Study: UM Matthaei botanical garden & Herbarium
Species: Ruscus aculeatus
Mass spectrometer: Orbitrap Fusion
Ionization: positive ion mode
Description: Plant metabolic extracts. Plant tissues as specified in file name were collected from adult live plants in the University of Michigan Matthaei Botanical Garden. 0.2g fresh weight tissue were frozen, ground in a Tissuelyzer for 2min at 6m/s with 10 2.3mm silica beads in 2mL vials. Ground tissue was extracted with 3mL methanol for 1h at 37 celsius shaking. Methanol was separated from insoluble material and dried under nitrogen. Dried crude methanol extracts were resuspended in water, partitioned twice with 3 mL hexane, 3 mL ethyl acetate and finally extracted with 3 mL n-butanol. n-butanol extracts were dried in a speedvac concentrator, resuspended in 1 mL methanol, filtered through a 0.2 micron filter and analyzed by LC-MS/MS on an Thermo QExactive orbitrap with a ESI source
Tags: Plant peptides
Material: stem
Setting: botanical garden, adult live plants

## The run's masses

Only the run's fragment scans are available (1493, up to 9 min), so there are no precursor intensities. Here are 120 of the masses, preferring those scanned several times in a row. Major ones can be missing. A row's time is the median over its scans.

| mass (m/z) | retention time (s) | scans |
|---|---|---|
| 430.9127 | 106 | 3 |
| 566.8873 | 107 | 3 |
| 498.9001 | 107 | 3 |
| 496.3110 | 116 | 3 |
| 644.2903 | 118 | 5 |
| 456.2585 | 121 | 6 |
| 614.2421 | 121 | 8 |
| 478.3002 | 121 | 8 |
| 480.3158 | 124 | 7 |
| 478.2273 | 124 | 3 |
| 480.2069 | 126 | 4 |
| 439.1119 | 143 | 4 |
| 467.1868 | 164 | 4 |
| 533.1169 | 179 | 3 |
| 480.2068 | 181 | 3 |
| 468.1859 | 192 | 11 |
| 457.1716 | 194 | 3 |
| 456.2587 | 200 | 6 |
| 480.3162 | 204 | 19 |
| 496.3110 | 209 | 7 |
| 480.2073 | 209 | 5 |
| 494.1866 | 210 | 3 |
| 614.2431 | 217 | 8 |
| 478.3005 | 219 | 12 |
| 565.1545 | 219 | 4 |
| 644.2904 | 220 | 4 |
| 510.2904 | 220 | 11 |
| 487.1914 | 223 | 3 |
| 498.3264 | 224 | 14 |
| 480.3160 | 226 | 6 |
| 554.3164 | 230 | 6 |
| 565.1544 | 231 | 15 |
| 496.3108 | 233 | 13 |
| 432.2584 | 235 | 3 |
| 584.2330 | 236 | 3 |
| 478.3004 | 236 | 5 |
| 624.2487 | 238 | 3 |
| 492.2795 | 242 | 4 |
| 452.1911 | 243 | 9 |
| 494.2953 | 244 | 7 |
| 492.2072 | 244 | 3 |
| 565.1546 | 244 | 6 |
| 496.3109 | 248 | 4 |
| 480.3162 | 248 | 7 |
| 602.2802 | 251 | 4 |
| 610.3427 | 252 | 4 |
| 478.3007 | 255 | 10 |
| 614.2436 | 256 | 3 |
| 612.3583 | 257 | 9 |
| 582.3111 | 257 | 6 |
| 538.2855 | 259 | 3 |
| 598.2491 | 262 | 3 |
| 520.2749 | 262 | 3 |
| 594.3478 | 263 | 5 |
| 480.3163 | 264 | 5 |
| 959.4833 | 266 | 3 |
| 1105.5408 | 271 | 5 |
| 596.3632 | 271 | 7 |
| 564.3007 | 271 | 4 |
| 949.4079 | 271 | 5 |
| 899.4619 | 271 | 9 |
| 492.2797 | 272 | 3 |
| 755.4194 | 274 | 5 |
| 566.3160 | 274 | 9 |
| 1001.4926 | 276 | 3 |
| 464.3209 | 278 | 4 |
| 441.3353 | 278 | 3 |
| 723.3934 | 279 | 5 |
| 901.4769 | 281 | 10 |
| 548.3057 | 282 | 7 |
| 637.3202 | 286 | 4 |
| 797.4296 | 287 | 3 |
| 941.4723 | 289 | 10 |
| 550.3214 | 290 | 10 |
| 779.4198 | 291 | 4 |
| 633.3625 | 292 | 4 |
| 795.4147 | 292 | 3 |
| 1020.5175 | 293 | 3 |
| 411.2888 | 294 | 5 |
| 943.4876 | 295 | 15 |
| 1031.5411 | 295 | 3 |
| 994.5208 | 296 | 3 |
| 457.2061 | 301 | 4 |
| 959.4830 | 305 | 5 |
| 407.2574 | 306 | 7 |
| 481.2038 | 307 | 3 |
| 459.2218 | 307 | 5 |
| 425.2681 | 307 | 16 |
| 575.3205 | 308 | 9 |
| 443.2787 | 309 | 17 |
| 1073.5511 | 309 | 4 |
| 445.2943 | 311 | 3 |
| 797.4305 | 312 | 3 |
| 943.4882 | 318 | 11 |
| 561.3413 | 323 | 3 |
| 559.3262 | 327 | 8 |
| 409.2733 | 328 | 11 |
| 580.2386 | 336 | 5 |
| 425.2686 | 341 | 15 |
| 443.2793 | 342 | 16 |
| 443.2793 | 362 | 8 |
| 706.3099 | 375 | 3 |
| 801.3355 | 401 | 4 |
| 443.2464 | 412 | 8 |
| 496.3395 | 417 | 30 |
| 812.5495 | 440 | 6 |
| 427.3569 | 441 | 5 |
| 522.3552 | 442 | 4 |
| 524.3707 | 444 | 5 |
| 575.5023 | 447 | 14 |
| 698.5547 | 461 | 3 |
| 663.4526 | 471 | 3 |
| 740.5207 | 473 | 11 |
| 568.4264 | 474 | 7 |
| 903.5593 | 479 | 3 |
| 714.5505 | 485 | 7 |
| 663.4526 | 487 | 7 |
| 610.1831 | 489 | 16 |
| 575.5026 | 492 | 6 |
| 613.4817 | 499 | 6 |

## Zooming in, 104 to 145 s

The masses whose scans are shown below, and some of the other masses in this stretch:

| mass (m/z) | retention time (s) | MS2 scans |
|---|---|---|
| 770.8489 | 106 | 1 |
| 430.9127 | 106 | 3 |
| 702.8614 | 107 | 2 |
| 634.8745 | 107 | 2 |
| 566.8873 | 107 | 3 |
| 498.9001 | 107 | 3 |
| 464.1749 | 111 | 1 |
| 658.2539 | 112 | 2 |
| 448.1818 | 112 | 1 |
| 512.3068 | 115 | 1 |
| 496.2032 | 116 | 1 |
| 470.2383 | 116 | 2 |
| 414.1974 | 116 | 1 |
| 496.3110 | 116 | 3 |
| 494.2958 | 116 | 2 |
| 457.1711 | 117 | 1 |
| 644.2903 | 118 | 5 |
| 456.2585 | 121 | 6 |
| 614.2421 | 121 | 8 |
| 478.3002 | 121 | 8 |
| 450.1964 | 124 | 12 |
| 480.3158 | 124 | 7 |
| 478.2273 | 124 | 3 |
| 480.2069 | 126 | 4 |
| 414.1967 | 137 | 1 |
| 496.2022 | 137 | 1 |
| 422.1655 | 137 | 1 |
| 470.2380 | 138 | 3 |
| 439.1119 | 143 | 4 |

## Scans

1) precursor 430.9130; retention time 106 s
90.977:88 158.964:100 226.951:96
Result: Reads as salt cluster ion.

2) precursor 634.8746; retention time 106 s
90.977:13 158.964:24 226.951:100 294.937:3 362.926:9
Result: Reads as salt cluster ion.

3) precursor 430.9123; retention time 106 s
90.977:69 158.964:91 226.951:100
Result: Reads as salt cluster ion.

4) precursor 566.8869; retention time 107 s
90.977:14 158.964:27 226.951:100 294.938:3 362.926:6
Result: Reads as salt cluster ion.

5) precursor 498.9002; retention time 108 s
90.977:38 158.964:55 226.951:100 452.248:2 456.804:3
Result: Reads as salt cluster ion.

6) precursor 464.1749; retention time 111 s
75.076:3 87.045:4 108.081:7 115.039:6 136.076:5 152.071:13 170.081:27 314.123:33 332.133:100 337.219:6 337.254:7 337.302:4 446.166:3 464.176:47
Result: Ion formula probably C19H30NO12+.
Fragment ions:
87.045 C4H7O2+
108.081 C7H10N+
115.039 C5H7O3+
136.076 C8H10NO+
152.071 C8H10NO2+
170.081 C8H12NO3+
314.123 C14H20NO7+
332.133 C14H22NO8+
464.176 C19H30NO12+ (precursor)

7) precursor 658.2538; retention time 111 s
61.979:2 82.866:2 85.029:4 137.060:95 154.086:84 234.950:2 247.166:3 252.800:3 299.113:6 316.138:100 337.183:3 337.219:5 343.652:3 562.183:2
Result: Ion formula probably C26H44NO18+.
Fragment ions:
137.060 C8H9O2+
154.086 C8H12NO2+
299.113 C14H19O7+
316.138 C14H22NO7+

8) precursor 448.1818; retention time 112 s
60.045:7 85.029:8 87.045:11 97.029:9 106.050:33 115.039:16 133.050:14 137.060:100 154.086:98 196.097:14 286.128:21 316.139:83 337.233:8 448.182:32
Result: Ion formula probably C19H30NO11+.
Fragment ions:
85.029 C4H5O2+
87.045 C4H7O2+
97.029 C5H5O2+
115.039 C5H7O3+
133.050 C5H9O4+
137.060 C8H9O2+
154.086 C8H12NO2+
196.097 C10H14NO3+
286.128 C13H20NO6+
316.139 C14H22NO7+
448.182 C19H30NO11+ (precursor)

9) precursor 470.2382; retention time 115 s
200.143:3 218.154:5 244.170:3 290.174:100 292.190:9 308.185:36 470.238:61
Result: Ion formula probably C23H36NO9+.
Fragment ions:
218.154 C14H20NO+
290.174 C17H24NO3+
292.190 C17H26NO3+
308.185 C17H26NO4+
470.238 C23H36NO9+ (precursor)

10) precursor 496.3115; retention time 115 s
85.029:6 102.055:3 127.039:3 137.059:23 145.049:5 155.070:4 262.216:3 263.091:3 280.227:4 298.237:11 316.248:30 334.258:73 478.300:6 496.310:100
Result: Composition C23H46NO10+; not identified further.
Fragment ions:
85.029 C4H5O2+
102.055 C4H8NO2+
137.059 C8H9O2+
145.049 C6H9O4+
155.070 C8H11O3+
298.237 C17H32NO3+
316.248 C17H34NO4+
334.258 C17H36NO5+
478.300 C23H44NO9+
496.310 C23H46NO10+ (precursor)

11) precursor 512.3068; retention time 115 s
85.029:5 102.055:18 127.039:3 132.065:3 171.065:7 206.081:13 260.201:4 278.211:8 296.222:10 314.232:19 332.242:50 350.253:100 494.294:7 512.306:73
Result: Likely formula C23H45NO11 ([M+H]+, ion C23H46NO11+). Class: Fatty Acyls.
Fragment ions:
85.029 C4H5O2+
102.055 C4H8NO2+
171.065 C8H11O4+
206.081 C11H12NO3+
260.201 C17H26NO+
278.211 C17H28NO2+
314.232 C17H32NO4+
332.242 C17H34NO5+
350.253 C17H36NO6+
494.294 C23H44NO10+
512.306 C23H46NO11+ (precursor)

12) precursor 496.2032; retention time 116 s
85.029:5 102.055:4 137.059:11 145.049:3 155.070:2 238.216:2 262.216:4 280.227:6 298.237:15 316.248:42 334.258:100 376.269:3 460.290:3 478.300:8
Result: Ion formula probably C20H34NO13+. A better scan would help confirm this.

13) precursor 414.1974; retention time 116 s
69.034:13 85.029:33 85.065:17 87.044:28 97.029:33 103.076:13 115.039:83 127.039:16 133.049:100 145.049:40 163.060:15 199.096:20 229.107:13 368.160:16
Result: Fragments with one fitting formula: 163.060 C6H11O5+, 133.049 C5H9O4+, 115.039 C5H7O3+, 103.076 C5H11O2+, 97.029 C5H5O2+, 87.044 C4H7O2+, 85.065 C5H9O+, 85.029 C4H5O2+. No confident formula. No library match.

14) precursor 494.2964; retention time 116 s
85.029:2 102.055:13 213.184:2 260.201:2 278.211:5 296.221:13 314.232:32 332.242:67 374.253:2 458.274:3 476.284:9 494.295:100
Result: Elutes with scan 11, and together they fit one molecule, C23H45NO11, as [M+H]+ there and [M+H-H2O]+ here. That would make the ion C23H44NO10+.
Fragment ions:
102.055 C4H8NO2+
296.221 C17H30NO3+
314.232 C17H32NO4+
332.242 C17H34NO5+
458.274 C23H40NO8+
476.284 C23H42NO9+
494.295 C23H44NO10+ (precursor)
Candidates for C23H43NO10 [M+H]+, with the chance of each:
0.08 O=C(CCCCCCCCC1NC(CO)C(O)C1O)CCCOC1OC(CO)C(O)C(O)C1O (in silico)
0.04 O=C(CCCO)CCCCCCCCC1NC(CO)C(O)C1OC1OC(CO)C(O)C(O)C1O (in silico)
0.88 something else

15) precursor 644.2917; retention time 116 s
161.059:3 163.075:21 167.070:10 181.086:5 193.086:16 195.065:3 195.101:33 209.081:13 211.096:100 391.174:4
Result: Likely formula C30H42O14 ([M+NH4]+, ion C30H46NO14+).
Fragment ions:
163.075 C10H11O2+
167.070 C9H11O3+
181.086 C10H13O3+
193.086 C11H13O3+
195.101 C11H15O3+
209.081 C11H13O4+
211.096 C11H15O4+

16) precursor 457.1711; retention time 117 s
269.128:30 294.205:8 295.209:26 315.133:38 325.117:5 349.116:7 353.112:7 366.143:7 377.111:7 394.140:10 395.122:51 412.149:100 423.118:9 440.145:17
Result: Tentatively NC(=O)CC1NC(=O)C(N)Cc2ccc(O)c(c2)Oc2ccc(cc2)CC(C(=O)O)NC1=O or a related isomer (C22H24N4O7, [M+H]+). Class: Carboxylic acids and derivatives.
Fragment ions:
269.128 C16H17N2O2+
315.133 C17H19N2O4+
325.117 C18H17N2O4+
353.112 C19H17N2O5+
377.111 C21H17N2O5+
394.140 C21H20N3O5+
395.122 C21H19N2O6+
412.149 C21H22N3O6+
440.145 C22H22N3O7+
Candidates for C22H24N4O7 [M+H]+, with the chance of each:
0.18 NC(=O)CC1NC(=O)C(N)Cc2ccc(O)c(c2)Oc2ccc(cc2)CC(C(=O)O)NC1=O
0.18 NC(=O)CC1NC(=O)C(N)Cc2ccc(O)c(c2)Oc2cccc(c2)CC(C(=O)O)NC1=O
0.64 something else

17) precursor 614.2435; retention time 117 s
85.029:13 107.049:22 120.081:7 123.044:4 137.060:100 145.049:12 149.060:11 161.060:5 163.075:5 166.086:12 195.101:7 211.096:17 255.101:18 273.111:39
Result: Likely formula C28H36O14 ([M+NH4]+, ion C28H40NO14+).
Fragment ions:
85.029 C4H5O2+
107.049 C7H7O+
123.044 C7H7O2+
137.060 C8H9O2+
145.049 C6H9O4+
149.060 C9H9O2+
161.060 C10H9O2+
163.075 C10H11O2+
166.086 C9H12NO2+
195.101 C11H15O3+
211.096 C11H15O4+
255.101 C16H15O3+
273.111 C16H17O4+

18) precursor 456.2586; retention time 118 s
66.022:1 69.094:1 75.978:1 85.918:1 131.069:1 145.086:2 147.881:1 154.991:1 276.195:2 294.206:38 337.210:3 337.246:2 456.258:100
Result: Ion formula probably C23H38NO8+.
Fragment ions:
145.086 C7H13O3+
276.195 C17H26NO2+
294.206 C17H28NO3+
456.258 C23H38NO8+ (precursor)
Candidates for C23H37NO8 [M+H]+, with the chance of each:
0.05 CCCCCCC1CCC(OC2OC(CO)C(O)C(O)C2O)c2[nH]c(C)c(OC)c(=O)c21
0.03 Ca psaicin glucoside, CCCCCCCCC(=O)NCc1ccc(OC2OC(CO)C(O)C(O)C2O)c(OC)c1
0.03 COc1c(C)[nH]c2c(c1=O)C(CCCCC(C)OC1OC(CO)C(O)C(O)C1O)CCC2 (in silico)
0.89 something else

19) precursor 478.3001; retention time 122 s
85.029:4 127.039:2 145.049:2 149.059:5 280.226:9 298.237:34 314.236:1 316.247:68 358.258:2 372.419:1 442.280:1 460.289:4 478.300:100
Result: Ion formula probably C23H44NO9+.
Fragment ions:
85.029 C4H5O2+
149.059 C9H9O2+
280.226 C17H30NO2+
298.237 C17H32NO3+
316.247 C17H34NO4+
460.289 C23H42NO8+
478.300 C23H44NO9+ (precursor)

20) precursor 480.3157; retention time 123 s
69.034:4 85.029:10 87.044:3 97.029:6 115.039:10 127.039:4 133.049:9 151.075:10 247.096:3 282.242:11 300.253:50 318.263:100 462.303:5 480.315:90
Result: Likely formula C23H45NO9 ([M+H]+, ion C23H46NO9+). Class: Fatty Acyls.
Fragment ions:
85.029 C4H5O2+
97.029 C5H5O2+
115.039 C5H7O3+
133.049 C5H9O4+
151.075 C9H11O2+
282.242 C17H32NO2+
300.253 C17H34NO3+
318.263 C17H36NO4+
480.315 C23H46NO9+ (precursor)

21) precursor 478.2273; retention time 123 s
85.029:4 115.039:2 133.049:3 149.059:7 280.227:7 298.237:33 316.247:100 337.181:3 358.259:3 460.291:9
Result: Ion formula probably C21H36NO11+. Another ion of the same compound would help confirm this.
Fragment ions:
85.029 C4H5O2+
149.059 C9H9O2+
280.227 C17H30NO2+
298.237 C17H32NO3+
316.247 C17H34NO4+

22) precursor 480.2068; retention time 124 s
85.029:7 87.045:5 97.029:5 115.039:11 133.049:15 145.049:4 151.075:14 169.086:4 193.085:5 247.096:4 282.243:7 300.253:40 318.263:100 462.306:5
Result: Composition C20H34NO12+; not identified further.

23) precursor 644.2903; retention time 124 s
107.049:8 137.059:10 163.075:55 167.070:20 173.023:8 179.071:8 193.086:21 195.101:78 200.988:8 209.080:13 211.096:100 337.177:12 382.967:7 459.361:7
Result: Likely formula C30H42O14 ([M+NH4]+, ion C30H46NO14+).
Fragment ions:
107.049 C7H7O+
137.059 C8H9O2+
163.075 C10H11O2+
167.070 C9H11O3+
193.086 C11H13O3+
195.101 C11H15O3+
209.080 C11H13O4+
211.096 C11H15O4+

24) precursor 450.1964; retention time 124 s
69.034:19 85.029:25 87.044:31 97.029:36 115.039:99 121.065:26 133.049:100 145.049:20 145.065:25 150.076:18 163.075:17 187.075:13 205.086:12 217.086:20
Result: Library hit: osmanthuside H; C19H28O11; [M+NH4]+; OCC1(O)COC(OCC2OC(OCCc3ccc(O)cc3)C(O)C(O)C2O)C1O. Alternative with the same formula: Darendoside A (OCC1OC(OCCc2ccc(O)cc2)C(OC2OCC(O)(CO)C2O)C(O)C1O). Compound class: Organooxygen compounds.
Fragment ions:
69.034 C4H5O+
85.029 C4H5O2+
87.044 C4H7O2+
97.029 C5H5O2+
115.039 C5H7O3+
121.065 C8H9O+
133.049 C5H9O4+
145.049 C6H9O4+
145.065 C10H9O+
150.076 C5H12NO4+
163.075 C10H11O2+
187.075 C12H11O2+
205.086 C12H13O3+
217.086 C13H13O3+

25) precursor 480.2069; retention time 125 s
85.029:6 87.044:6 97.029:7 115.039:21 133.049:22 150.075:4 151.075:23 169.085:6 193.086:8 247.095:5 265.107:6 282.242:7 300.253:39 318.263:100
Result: Composition C20H34NO12+; not identified further.
Fragment ions:
85.029 C4H5O2+
87.044 C4H7O2+
97.029 C5H5O2+
115.039 C5H7O3+
133.049 C5H9O4+
150.075 C5H12NO4+
151.075 C9H11O2+
169.085 C9H13O3+
193.086 C11H13O3+
247.095 C14H15O4+

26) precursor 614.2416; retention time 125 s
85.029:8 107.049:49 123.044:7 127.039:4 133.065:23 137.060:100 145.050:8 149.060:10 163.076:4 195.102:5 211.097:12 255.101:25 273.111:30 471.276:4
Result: Likely formula C28H36O14 ([M+NH4]+, ion C28H40NO14+).
Fragment ions:
85.029 C4H5O2+
107.049 C7H7O+
123.044 C7H7O2+
133.065 C9H9O+
137.060 C8H9O2+
145.050 C6H9O4+
149.060 C9H9O2+
163.076 C10H11O2+
211.097 C11H15O4+
255.101 C16H15O3+
273.111 C16H17O4+

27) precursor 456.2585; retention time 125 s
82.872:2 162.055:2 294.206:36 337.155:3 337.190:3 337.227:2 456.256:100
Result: Ion formula probably C23H38NO8+.
Fragment ions:
162.055 C9H8NO2+
294.206 C17H28NO3+
456.256 C23H38NO8+ (precursor)

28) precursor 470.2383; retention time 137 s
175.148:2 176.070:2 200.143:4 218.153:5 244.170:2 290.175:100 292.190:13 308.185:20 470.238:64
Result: Ion formula probably C23H36NO9+.
Fragment ions:
218.153 C14H20NO+
290.175 C17H24NO3+
292.190 C17H26NO3+
308.185 C17H26NO4+
470.238 C23H36NO9+ (precursor)

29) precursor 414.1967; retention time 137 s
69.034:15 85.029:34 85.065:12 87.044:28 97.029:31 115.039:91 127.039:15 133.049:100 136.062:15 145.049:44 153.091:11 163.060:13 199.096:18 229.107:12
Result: Fragments with one fitting formula: 136.062 C5H6N5+, 133.049 C5H9O4+, 115.039 C5H7O3+, 97.029 C5H5O2+, 87.044 C4H7O2+, 85.065 C5H9O+, 85.029 C4H5O2+. Often a marker: 136.062 (protonated adenine); isomers are possible. No confident formula. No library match.

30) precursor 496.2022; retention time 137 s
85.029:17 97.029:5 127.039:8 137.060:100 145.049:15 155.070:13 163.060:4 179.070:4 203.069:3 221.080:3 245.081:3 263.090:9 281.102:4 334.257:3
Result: Likely formula C20H30O13 ([M+NH4]+, ion C20H34NO13+). Class: Organooxygen compounds.
Fragment ions:
85.029 C4H5O2+
97.029 C5H5O2+
137.060 C8H9O2+
145.049 C6H9O4+
155.070 C8H11O3+
163.060 C6H11O5+
179.070 C10H11O3+
263.090 C14H15O5+

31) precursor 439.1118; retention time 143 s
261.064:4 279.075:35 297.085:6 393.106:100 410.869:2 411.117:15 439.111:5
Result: Reads as metal adduct ion.

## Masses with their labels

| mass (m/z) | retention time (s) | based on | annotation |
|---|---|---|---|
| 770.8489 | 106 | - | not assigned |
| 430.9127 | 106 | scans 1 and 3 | probably a salt cluster ion |
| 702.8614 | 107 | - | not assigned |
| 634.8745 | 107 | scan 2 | probably a salt cluster ion |
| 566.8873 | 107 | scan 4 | probably a salt cluster ion |
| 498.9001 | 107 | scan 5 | probably a salt cluster ion |
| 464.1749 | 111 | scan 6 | tentatively C19H30NO12+ |
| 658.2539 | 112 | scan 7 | tentatively C26H44NO18+ |
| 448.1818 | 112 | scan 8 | tentatively C19H30NO11+ |
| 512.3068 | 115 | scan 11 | probably C23H45NO11 [M+H]+ |
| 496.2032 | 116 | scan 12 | tentatively C20H34NO13+ |
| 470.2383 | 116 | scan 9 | tentatively C23H36NO9+ |
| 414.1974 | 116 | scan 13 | not assigned |
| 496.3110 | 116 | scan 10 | C23H46NO10+ |
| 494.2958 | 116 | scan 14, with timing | probably [M+H-H2O]+ of the molecule that gives 512.3068 (C23H45NO11) |
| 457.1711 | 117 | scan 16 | tentatively NC(=O)CC1NC(=O)C(N)Cc2ccc(O)c(c2)Oc2ccc(cc2)CC(C(=O)O)NC1=O or an isomer, C22H24N4O7 [M+H]+ |
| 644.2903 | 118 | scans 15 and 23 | probably C30H42O14 [M+NH4]+ |
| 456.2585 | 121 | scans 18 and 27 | tentatively C23H38NO8+ |
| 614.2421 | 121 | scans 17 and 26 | probably C28H36O14 [M+NH4]+ |
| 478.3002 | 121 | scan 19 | tentatively C23H44NO9+ |
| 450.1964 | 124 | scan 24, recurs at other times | putatively osmanthuside H or an isomer, C19H28O11 [M+NH4]+ (perhaps background, or a peak's tail) |
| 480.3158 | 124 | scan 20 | probably C23H45NO9 [M+H]+ |
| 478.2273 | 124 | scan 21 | tentatively C21H36NO11+ |
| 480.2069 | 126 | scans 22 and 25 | probably C20H34NO12+ |
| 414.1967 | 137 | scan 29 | not assigned |
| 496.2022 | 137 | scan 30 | probably C20H30O13 [M+NH4]+ |
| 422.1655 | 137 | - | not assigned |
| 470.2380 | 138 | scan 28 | tentatively C23H36NO9+ |
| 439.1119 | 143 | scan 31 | probably a metal adduct ion |

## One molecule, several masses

- At 115 s, 2 masses probably come from one molecule, C23H45NO11: 512.3068 [M+H]+ and 494.2958 [M+H-H2O]+.